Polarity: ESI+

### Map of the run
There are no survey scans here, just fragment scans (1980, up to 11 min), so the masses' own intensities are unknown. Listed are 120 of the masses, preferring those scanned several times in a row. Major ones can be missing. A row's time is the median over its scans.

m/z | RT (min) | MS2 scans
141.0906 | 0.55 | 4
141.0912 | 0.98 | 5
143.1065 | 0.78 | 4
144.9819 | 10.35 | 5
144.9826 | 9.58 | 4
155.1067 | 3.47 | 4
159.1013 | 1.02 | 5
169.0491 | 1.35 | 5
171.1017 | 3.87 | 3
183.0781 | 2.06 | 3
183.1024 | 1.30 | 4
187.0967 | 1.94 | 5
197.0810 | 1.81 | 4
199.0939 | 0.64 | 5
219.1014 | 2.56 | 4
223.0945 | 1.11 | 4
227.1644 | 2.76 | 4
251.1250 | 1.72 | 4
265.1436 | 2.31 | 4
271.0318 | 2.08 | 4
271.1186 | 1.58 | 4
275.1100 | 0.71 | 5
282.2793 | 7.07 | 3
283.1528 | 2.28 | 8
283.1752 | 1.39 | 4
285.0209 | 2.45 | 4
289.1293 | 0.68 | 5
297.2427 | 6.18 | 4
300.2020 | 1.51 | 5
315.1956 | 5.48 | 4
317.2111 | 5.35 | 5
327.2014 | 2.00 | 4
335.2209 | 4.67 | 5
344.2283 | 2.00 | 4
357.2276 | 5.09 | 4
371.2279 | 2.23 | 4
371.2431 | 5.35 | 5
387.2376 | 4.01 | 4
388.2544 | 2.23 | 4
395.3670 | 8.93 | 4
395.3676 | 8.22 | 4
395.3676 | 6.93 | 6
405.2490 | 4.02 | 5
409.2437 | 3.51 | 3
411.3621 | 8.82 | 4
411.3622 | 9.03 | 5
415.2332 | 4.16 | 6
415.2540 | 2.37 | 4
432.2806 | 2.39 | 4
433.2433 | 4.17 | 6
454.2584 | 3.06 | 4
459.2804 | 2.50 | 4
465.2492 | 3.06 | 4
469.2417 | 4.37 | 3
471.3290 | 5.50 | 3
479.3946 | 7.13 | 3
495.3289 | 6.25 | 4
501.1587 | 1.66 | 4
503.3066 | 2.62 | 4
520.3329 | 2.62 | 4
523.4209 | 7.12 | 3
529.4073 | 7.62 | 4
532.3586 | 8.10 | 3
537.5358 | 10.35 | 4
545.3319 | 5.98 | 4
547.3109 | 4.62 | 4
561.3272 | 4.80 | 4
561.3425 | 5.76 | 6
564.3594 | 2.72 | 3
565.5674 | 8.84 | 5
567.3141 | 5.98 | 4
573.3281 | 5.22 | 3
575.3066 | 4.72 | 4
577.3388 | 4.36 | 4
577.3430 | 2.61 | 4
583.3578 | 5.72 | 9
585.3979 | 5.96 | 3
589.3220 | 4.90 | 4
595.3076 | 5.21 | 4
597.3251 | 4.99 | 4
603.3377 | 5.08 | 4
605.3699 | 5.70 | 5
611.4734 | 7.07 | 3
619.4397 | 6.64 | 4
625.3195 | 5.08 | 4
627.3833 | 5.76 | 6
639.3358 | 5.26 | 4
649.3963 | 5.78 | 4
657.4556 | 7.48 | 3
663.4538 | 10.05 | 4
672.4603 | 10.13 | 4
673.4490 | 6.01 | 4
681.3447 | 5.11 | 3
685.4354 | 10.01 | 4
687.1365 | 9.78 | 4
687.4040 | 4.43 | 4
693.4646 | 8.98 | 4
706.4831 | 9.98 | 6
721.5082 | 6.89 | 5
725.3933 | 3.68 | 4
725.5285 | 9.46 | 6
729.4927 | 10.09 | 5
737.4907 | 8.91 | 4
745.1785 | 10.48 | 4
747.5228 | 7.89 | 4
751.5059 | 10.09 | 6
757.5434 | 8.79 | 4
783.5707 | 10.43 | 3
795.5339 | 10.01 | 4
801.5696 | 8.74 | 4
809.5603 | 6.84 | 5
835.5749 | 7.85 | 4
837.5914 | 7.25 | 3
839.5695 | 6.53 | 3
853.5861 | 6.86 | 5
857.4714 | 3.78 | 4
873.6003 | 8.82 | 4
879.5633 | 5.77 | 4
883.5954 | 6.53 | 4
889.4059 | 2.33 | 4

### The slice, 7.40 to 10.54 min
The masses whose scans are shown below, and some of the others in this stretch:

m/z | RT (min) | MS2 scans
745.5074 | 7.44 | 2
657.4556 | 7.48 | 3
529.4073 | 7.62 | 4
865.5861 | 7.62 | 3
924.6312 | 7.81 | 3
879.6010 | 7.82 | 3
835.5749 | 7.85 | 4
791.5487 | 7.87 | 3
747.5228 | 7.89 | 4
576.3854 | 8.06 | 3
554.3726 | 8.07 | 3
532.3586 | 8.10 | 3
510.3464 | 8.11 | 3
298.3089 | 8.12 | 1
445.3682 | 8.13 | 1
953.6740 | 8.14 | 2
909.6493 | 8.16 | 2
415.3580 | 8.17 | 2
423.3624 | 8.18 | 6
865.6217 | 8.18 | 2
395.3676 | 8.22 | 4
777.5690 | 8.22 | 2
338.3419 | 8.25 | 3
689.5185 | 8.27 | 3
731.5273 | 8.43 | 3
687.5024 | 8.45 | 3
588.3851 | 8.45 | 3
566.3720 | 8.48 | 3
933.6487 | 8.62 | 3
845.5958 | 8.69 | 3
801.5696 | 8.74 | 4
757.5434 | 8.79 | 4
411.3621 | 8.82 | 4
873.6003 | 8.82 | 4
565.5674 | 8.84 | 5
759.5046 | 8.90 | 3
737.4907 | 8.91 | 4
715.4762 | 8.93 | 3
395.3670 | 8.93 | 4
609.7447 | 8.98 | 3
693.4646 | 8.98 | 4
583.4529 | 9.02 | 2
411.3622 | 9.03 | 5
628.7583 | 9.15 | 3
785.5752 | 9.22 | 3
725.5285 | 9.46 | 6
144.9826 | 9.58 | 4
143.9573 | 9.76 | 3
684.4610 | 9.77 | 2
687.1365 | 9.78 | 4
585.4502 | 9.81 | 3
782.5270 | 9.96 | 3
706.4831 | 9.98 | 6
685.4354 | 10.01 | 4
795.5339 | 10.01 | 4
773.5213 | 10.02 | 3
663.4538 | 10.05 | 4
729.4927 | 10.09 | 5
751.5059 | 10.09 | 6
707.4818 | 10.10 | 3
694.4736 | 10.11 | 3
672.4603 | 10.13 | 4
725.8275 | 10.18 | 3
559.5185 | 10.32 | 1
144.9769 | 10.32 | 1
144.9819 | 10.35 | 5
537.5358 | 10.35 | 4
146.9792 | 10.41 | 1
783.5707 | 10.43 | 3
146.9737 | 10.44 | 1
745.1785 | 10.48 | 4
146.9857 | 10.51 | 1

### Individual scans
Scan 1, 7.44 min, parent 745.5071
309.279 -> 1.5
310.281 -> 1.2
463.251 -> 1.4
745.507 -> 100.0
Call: The ion is C38H74NaO12+.
Annotated peaks:
- 309.279 C20H37O2+
- 463.251 C20H40NaO10+
- 745.507 C38H74NaO12+ (precursor)
Possible structures for C38H74O12 [M+Na]+ (probability):
- 0.15 CCCCCCCCC=CCCCCCCCC(=O)OCCOCCOCCOCCOCCOCCOCCOCCOCCOCCO (in silico)
- 0.85 other

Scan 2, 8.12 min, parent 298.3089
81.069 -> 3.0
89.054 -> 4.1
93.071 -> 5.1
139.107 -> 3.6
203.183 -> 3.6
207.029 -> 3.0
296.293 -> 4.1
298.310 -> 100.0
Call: Tentative composition C19H40NO+. This scan alone may not settle the call.

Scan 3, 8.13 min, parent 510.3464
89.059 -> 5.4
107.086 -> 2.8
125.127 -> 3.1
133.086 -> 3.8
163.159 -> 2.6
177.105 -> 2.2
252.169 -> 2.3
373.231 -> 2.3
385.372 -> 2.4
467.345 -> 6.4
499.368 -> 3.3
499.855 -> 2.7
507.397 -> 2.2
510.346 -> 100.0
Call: Tentative composition C25H54NO5P2+. This scan alone may not settle the call.

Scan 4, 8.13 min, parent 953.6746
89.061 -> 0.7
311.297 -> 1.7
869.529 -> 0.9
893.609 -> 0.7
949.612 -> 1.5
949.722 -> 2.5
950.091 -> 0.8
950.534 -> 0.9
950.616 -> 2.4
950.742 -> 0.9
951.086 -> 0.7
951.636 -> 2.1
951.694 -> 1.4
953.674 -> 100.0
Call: The ion is C48H98NaO16+. This ion alone may not settle the call.

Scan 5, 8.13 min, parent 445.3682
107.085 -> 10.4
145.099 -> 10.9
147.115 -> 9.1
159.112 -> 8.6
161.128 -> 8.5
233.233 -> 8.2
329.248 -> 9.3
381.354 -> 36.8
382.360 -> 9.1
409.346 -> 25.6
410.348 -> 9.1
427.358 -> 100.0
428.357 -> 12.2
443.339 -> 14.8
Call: The ion is C29H49O3+.
Annotated peaks:
- 107.085 C8H11+
- 329.248 C22H33O2+
- 409.346 C29H45O+ (loss of 2 H2O)
- 427.358 C29H47O2+ (loss of H2O)

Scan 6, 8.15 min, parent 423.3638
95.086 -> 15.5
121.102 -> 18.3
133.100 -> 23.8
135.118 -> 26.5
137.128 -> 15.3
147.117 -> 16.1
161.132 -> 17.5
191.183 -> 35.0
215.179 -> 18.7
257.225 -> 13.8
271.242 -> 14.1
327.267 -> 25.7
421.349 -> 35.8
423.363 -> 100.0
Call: The ion is C30H47O+. This scan alone may not settle the call.

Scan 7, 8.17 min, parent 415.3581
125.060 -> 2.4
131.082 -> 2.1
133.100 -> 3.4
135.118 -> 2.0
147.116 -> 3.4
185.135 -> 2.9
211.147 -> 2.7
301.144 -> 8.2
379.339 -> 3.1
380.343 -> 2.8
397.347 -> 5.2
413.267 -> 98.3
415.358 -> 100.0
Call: Tentative composition C28H47O2+. This scan alone may not settle the call.

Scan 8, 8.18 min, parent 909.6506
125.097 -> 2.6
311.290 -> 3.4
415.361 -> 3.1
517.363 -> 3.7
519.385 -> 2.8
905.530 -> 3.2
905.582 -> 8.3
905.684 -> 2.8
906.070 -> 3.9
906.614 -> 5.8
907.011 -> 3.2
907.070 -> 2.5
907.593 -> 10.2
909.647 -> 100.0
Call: Tentative composition C46H94NaO15+. This ion alone may not settle the call.

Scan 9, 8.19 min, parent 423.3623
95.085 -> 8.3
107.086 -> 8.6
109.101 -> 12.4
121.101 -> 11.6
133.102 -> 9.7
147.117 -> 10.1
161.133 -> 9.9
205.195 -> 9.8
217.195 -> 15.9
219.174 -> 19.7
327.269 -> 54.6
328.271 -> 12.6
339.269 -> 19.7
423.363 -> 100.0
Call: Likely formula C30H46O ([M+H]+, ion C30H47O+).
Annotated peaks:
- 95.085 C7H11+
- 107.086 C8H11+
- 109.101 C8H13+
- 121.101 C9H13+
- 133.102 C10H13+
- 147.117 C11H15+
- 161.133 C12H17+
- 205.195 C15H25+
- 217.195 C16H25+
- 219.174 C15H23O+
- 327.269 C23H35O+ (loss of C7H12)
- 339.269 C24H35O+ (loss of C6H12)
- 423.363 C30H47O+ (precursor)

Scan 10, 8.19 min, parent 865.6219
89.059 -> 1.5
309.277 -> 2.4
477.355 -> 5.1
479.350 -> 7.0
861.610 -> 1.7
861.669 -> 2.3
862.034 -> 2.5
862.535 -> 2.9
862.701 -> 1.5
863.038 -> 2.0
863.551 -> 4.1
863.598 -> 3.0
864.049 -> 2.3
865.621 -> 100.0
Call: Tentative composition C44H90NaO14+. This ion alone may not settle the call.

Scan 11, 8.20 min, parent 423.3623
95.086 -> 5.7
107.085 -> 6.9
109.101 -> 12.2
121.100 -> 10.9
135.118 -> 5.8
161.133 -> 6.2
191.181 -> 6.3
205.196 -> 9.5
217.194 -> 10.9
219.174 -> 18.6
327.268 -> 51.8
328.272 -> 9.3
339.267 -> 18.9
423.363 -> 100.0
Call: Likely formula C30H46O ([M+H]+, ion C30H47O+).
Annotated peaks:
- 95.086 C7H11+
- 107.085 C8H11+
- 109.101 C8H13+
- 135.118 C10H15+
- 161.133 C12H17+
- 205.196 C15H25+
- 219.174 C15H23O+
- 327.268 C23H35O+ (loss of C7H12)
- 339.267 C24H35O+ (loss of C6H12)
- 423.363 C30H47O+ (precursor)

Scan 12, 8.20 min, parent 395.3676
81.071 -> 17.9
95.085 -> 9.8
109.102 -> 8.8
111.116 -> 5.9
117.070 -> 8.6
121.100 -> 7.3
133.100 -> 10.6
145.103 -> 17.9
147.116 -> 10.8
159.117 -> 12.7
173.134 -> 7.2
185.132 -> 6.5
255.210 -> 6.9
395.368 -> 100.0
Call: Tentative composition C29H47+. This scan alone may not settle the call.

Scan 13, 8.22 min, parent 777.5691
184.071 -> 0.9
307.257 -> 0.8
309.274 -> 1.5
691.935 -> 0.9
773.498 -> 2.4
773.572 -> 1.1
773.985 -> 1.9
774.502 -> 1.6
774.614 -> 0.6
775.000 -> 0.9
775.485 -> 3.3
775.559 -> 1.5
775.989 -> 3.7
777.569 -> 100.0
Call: Tentative composition C40H82NaO12+. This ion alone may not settle the call.

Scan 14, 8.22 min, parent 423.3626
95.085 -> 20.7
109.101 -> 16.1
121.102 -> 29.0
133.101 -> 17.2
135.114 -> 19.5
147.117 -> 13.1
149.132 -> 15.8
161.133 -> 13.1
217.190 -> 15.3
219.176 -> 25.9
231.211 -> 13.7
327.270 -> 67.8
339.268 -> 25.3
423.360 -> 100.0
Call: Likely formula C30H46O ([M+H]+, ion C30H47O+).

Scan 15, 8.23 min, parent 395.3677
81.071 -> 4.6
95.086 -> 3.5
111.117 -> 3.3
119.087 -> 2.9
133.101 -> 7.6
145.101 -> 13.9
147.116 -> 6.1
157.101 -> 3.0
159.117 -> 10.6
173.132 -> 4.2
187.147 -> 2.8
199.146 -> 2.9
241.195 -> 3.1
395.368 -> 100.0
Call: Tentative composition C29H47+.
Annotated peaks:
- 81.071 C6H9+
- 95.086 C7H11+
- 111.117 C8H15+
- 133.101 C10H13+
- 145.101 C11H13+
- 147.116 C11H15+
- 157.101 C12H13+
- 159.117 C12H15+
- 173.132 C13H17+
- 241.195 C18H25+
- 395.368 C29H47+ (precursor)
Possible structures (probability):
- 0.19 Ikshusterol, CCC(CCC(C)C1CCC2C3C(O)C=C4CC(O)CCC4(C)C3CCC12C)C(C)C as [M+H-2H2O]+
- 0.04 Stigmast-4-ene-3,6-diol, CCC(CCC(C)C1CCC2C3CC(O)C4=CC(O)CCC4(C)C3CCC12C)C(C)C as [M+H-2H2O]+
- 0.04 CCC(CCC(C)C1CCC2C3C=CC4=CC=CCC4(C)C3CCC12C)C(C)C as [M+H]+
- 0.73 other

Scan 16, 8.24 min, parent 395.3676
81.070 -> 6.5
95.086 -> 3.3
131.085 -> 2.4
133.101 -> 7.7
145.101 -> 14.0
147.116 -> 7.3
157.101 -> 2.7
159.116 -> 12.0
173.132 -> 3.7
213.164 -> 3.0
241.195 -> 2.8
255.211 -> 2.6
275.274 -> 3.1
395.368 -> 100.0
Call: Tentative composition C29H47+.
Annotated peaks:
- 81.070 C6H9+
- 95.086 C7H11+
- 131.085 C10H11+
- 133.101 C10H13+
- 145.101 C11H13+
- 147.116 C11H15+
- 157.101 C12H13+
- 159.116 C12H15+
- 173.132 C13H17+
- 213.164 C16H21+
- 241.195 C18H25+
- 255.211 C19H27+
- 275.274 C20H35+
- 395.368 C29H47+ (precursor)
Possible structures (probability):
- 0.19 Ikshusterol, CCC(CCC(C)C1CCC2C3C(O)C=C4CC(O)CCC4(C)C3CCC12C)C(C)C as [M+H-2H2O]+
- 0.04 Stigmast-4-ene-3,6-diol, CCC(CCC(C)C1CCC2C3CC(O)C4=CC(O)CCC4(C)C3CCC12C)C(C)C as [M+H-2H2O]+
- 0.04 CCC(CCC(C)C1CCC2C3C=CC4=CC=CCC4(C)C3CCC12C)C(C)C as [M+H]+
- 0.73 other

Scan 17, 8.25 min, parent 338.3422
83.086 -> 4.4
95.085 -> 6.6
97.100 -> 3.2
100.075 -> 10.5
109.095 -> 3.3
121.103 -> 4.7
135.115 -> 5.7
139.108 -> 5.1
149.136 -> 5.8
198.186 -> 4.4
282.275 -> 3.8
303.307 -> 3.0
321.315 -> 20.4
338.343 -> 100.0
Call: Probably FA 22:1 amide, C22H43NO, as [M+H]+.

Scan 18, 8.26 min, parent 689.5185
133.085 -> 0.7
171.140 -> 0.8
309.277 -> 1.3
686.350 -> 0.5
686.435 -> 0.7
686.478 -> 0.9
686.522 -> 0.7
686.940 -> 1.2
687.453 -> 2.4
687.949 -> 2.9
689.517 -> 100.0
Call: Tentative composition C36H74NaO10+. This ion alone may not settle the call.

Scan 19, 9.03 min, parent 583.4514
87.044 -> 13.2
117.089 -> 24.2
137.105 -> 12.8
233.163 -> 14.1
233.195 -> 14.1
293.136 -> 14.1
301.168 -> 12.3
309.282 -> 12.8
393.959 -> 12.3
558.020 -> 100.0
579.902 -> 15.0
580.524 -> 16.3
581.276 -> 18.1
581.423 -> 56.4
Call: Small ions: 87.044 C4H7O2+. No formula scored well. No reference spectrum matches.

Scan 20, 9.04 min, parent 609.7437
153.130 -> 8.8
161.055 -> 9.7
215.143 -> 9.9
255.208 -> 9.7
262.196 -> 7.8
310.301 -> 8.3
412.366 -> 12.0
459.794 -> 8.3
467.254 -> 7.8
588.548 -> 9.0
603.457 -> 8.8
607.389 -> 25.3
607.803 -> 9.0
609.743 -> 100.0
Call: No formula scored well. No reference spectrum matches.

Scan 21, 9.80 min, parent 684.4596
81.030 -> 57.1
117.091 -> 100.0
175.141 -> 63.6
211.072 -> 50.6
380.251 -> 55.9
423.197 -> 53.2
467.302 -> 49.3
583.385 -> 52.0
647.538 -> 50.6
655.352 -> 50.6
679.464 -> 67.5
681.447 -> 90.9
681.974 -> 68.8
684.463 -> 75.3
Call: Tentative composition C37H67NO8P+. Much of the strong signal is not assigned to this ion.

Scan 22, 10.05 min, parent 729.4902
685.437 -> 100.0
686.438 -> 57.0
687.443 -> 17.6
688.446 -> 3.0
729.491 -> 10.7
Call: Tentative formulas, best first: C38H69N2O11+ 0.13. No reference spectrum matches.

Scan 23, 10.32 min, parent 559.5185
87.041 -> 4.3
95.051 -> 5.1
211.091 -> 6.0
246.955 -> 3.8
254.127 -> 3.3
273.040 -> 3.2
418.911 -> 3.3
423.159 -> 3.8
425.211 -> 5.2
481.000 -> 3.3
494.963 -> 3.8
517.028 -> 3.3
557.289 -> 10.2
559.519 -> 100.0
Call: Tentative composition C34H68N2NaO2+. This ion alone may not settle the call.

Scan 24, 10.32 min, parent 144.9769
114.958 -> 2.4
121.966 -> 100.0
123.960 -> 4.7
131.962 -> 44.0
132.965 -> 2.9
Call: Likely inorganic or metal-containing ion.

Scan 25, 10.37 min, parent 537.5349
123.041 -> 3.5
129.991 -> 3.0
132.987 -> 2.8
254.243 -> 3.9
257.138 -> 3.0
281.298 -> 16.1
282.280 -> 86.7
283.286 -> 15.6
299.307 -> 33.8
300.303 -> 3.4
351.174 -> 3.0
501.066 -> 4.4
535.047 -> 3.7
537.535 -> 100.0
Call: Likely formula C34H68N2O2 ([M+H]+, ion C34H69N2O2+). This scan alone may not settle the call.
Annotated peaks:
- 282.280 C18H36NO+
- 299.307 C18H39N2O+
- 537.535 C34H69N2O2+ (precursor)
Possible structures for C34H68N2O2 [M+H]+ (probability):
- 0.25 N-[2-(hexadecanoylamino)ethyl]hexadecanamide, CCCCCCCCCCCCCCCC(=O)NCCNC(=O)CCCCCCCCCCCCCCC
- 0.06 2-hexyl-N-[2-(2-hexyldecanoylamino)ethyl]decanamide, CCCCCCCCC(CCCCCC)C(=O)NCCNC(=O)C(CCCCCC)CCCCCCCC
- 0.69 other

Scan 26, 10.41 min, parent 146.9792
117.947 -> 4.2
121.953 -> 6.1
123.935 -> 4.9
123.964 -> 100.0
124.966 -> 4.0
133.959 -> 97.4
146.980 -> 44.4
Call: Likely inorganic or metal-containing ion.

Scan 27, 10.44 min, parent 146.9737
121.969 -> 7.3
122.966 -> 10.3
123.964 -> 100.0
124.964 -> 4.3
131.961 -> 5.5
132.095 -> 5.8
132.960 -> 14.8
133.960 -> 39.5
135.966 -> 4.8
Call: Likely inorganic or metal-containing ion.

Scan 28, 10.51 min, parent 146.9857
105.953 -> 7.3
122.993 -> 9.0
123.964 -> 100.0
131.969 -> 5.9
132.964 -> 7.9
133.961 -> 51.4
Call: Likely inorganic or metal-containing ion.

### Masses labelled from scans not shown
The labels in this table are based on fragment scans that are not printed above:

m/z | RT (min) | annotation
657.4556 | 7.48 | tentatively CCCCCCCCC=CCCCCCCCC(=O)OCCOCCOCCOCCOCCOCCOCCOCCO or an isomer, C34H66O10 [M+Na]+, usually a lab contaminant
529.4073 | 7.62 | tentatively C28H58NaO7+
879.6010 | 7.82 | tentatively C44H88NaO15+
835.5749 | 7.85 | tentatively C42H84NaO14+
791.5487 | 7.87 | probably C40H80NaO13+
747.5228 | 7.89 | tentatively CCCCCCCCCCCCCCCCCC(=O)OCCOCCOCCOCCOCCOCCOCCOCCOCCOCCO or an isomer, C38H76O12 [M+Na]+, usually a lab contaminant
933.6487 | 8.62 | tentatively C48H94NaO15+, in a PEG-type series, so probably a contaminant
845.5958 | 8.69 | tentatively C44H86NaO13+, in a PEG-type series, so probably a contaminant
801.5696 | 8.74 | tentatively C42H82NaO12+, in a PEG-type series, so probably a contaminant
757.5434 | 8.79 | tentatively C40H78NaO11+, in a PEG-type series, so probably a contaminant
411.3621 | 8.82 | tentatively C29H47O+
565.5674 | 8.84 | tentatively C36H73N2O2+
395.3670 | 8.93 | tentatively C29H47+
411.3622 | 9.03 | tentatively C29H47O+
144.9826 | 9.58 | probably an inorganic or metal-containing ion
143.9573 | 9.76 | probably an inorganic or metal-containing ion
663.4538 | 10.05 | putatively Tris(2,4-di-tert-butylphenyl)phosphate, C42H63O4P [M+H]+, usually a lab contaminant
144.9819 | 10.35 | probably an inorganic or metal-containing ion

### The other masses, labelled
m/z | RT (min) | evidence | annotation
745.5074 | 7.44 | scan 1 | C38H74NaO12+, in a PEG-type series, so probably a contaminant
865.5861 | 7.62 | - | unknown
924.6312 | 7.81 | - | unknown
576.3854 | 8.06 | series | probably a PEG-type polymer or detergent, one of a series 44.026 Da apart in neutral mass
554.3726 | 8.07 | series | probably a PEG-type polymer or detergent, one of a series 44.026 Da apart in neutral mass
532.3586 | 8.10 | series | probably a PEG-type polymer or detergent, one of a series 44.026 Da apart in neutral mass
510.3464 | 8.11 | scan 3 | tentatively C25H54NO5P2+, in a PEG-type series, so probably a contaminant
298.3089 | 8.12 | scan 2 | tentatively C19H40NO+
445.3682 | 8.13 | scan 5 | C29H49O3+
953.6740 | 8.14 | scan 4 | probably C48H98NaO16+
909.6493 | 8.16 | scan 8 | tentatively C46H94NaO15+
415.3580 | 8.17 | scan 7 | tentatively C28H47O2+
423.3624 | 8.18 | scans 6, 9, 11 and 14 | probably C30H46O [M+H]+
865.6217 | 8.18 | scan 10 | tentatively C44H90NaO14+
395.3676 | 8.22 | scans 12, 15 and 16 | tentatively C29H47+
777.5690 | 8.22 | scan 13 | tentatively C40H82NaO12+
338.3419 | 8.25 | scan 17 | likely FA 22:1 amide, C22H43NO [M+H]+, usually a lab contaminant
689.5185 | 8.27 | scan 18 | tentatively C36H74NaO10+
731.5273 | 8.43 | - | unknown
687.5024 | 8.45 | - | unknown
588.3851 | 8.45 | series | probably a PEG-type polymer or detergent, one of a series 44.026 Da apart in neutral mass
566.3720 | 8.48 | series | probably a PEG-type polymer or detergent, one of a series 44.026 Da apart in neutral mass
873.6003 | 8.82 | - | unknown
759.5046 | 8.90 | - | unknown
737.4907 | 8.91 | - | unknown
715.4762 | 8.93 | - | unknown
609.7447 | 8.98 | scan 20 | unknown
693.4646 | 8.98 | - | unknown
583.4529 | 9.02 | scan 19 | unknown
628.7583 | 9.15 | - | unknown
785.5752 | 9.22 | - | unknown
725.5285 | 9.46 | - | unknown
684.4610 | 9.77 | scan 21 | tentatively C37H67NO8P+ (the spectrum may be mixed)
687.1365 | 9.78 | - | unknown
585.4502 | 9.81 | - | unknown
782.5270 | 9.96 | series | probably a PEG-type polymer or detergent, one of a series 44.026 Da apart in neutral mass
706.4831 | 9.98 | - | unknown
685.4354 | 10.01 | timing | probably [M+Na]+ of the molecule that gives 663.4538 (putatively Tris(2,4-di-tert-butylphenyl)phosphate), usually a lab contaminant
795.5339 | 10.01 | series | probably a PEG-type polymer or detergent, one of a series 44.026 Da apart in neutral mass
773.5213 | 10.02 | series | probably a PEG-type polymer or detergent, one of a series 44.026 Da apart in neutral mass
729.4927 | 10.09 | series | probably a PEG-type polymer or detergent, one of a series 44.026 Da apart in neutral mass
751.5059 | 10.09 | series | probably a PEG-type polymer or detergent, one of a series 44.026 Da apart in neutral mass
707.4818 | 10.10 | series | probably a PEG-type polymer or detergent, one of a series 44.026 Da apart in neutral mass
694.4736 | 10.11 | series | probably a PEG-type polymer or detergent, one of a series 44.026 Da apart in neutral mass
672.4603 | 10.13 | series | probably a PEG-type polymer or detergent, one of a series 44.026 Da apart in neutral mass
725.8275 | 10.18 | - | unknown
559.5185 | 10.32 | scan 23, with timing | probably [M+Na]+ of the molecule that gives 537.5358 (C34H68N2O2)
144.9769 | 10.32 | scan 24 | probably an inorganic or metal-containing ion
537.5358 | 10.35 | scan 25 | probably C34H68N2O2 [M+H]+
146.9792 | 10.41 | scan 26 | probably an inorganic or metal-containing ion
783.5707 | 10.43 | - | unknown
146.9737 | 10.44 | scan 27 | probably an inorganic or metal-containing ion
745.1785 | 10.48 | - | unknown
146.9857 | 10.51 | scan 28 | probably an inorganic or metal-containing ion

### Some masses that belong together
- At 10.05 min, 2 masses probably come from one molecule, putatively Tris(2,4-di-tert-butylphenyl)phosphate (C42H63O4P), usually a lab contaminant: 663.4538 [M+H]+ and 685.4354 [M+Na]+.
- At 10.35 min, 2 masses probably come from one molecule, C34H68N2O2: 537.5358 [M+H]+ and 559.5185 [M+Na]+.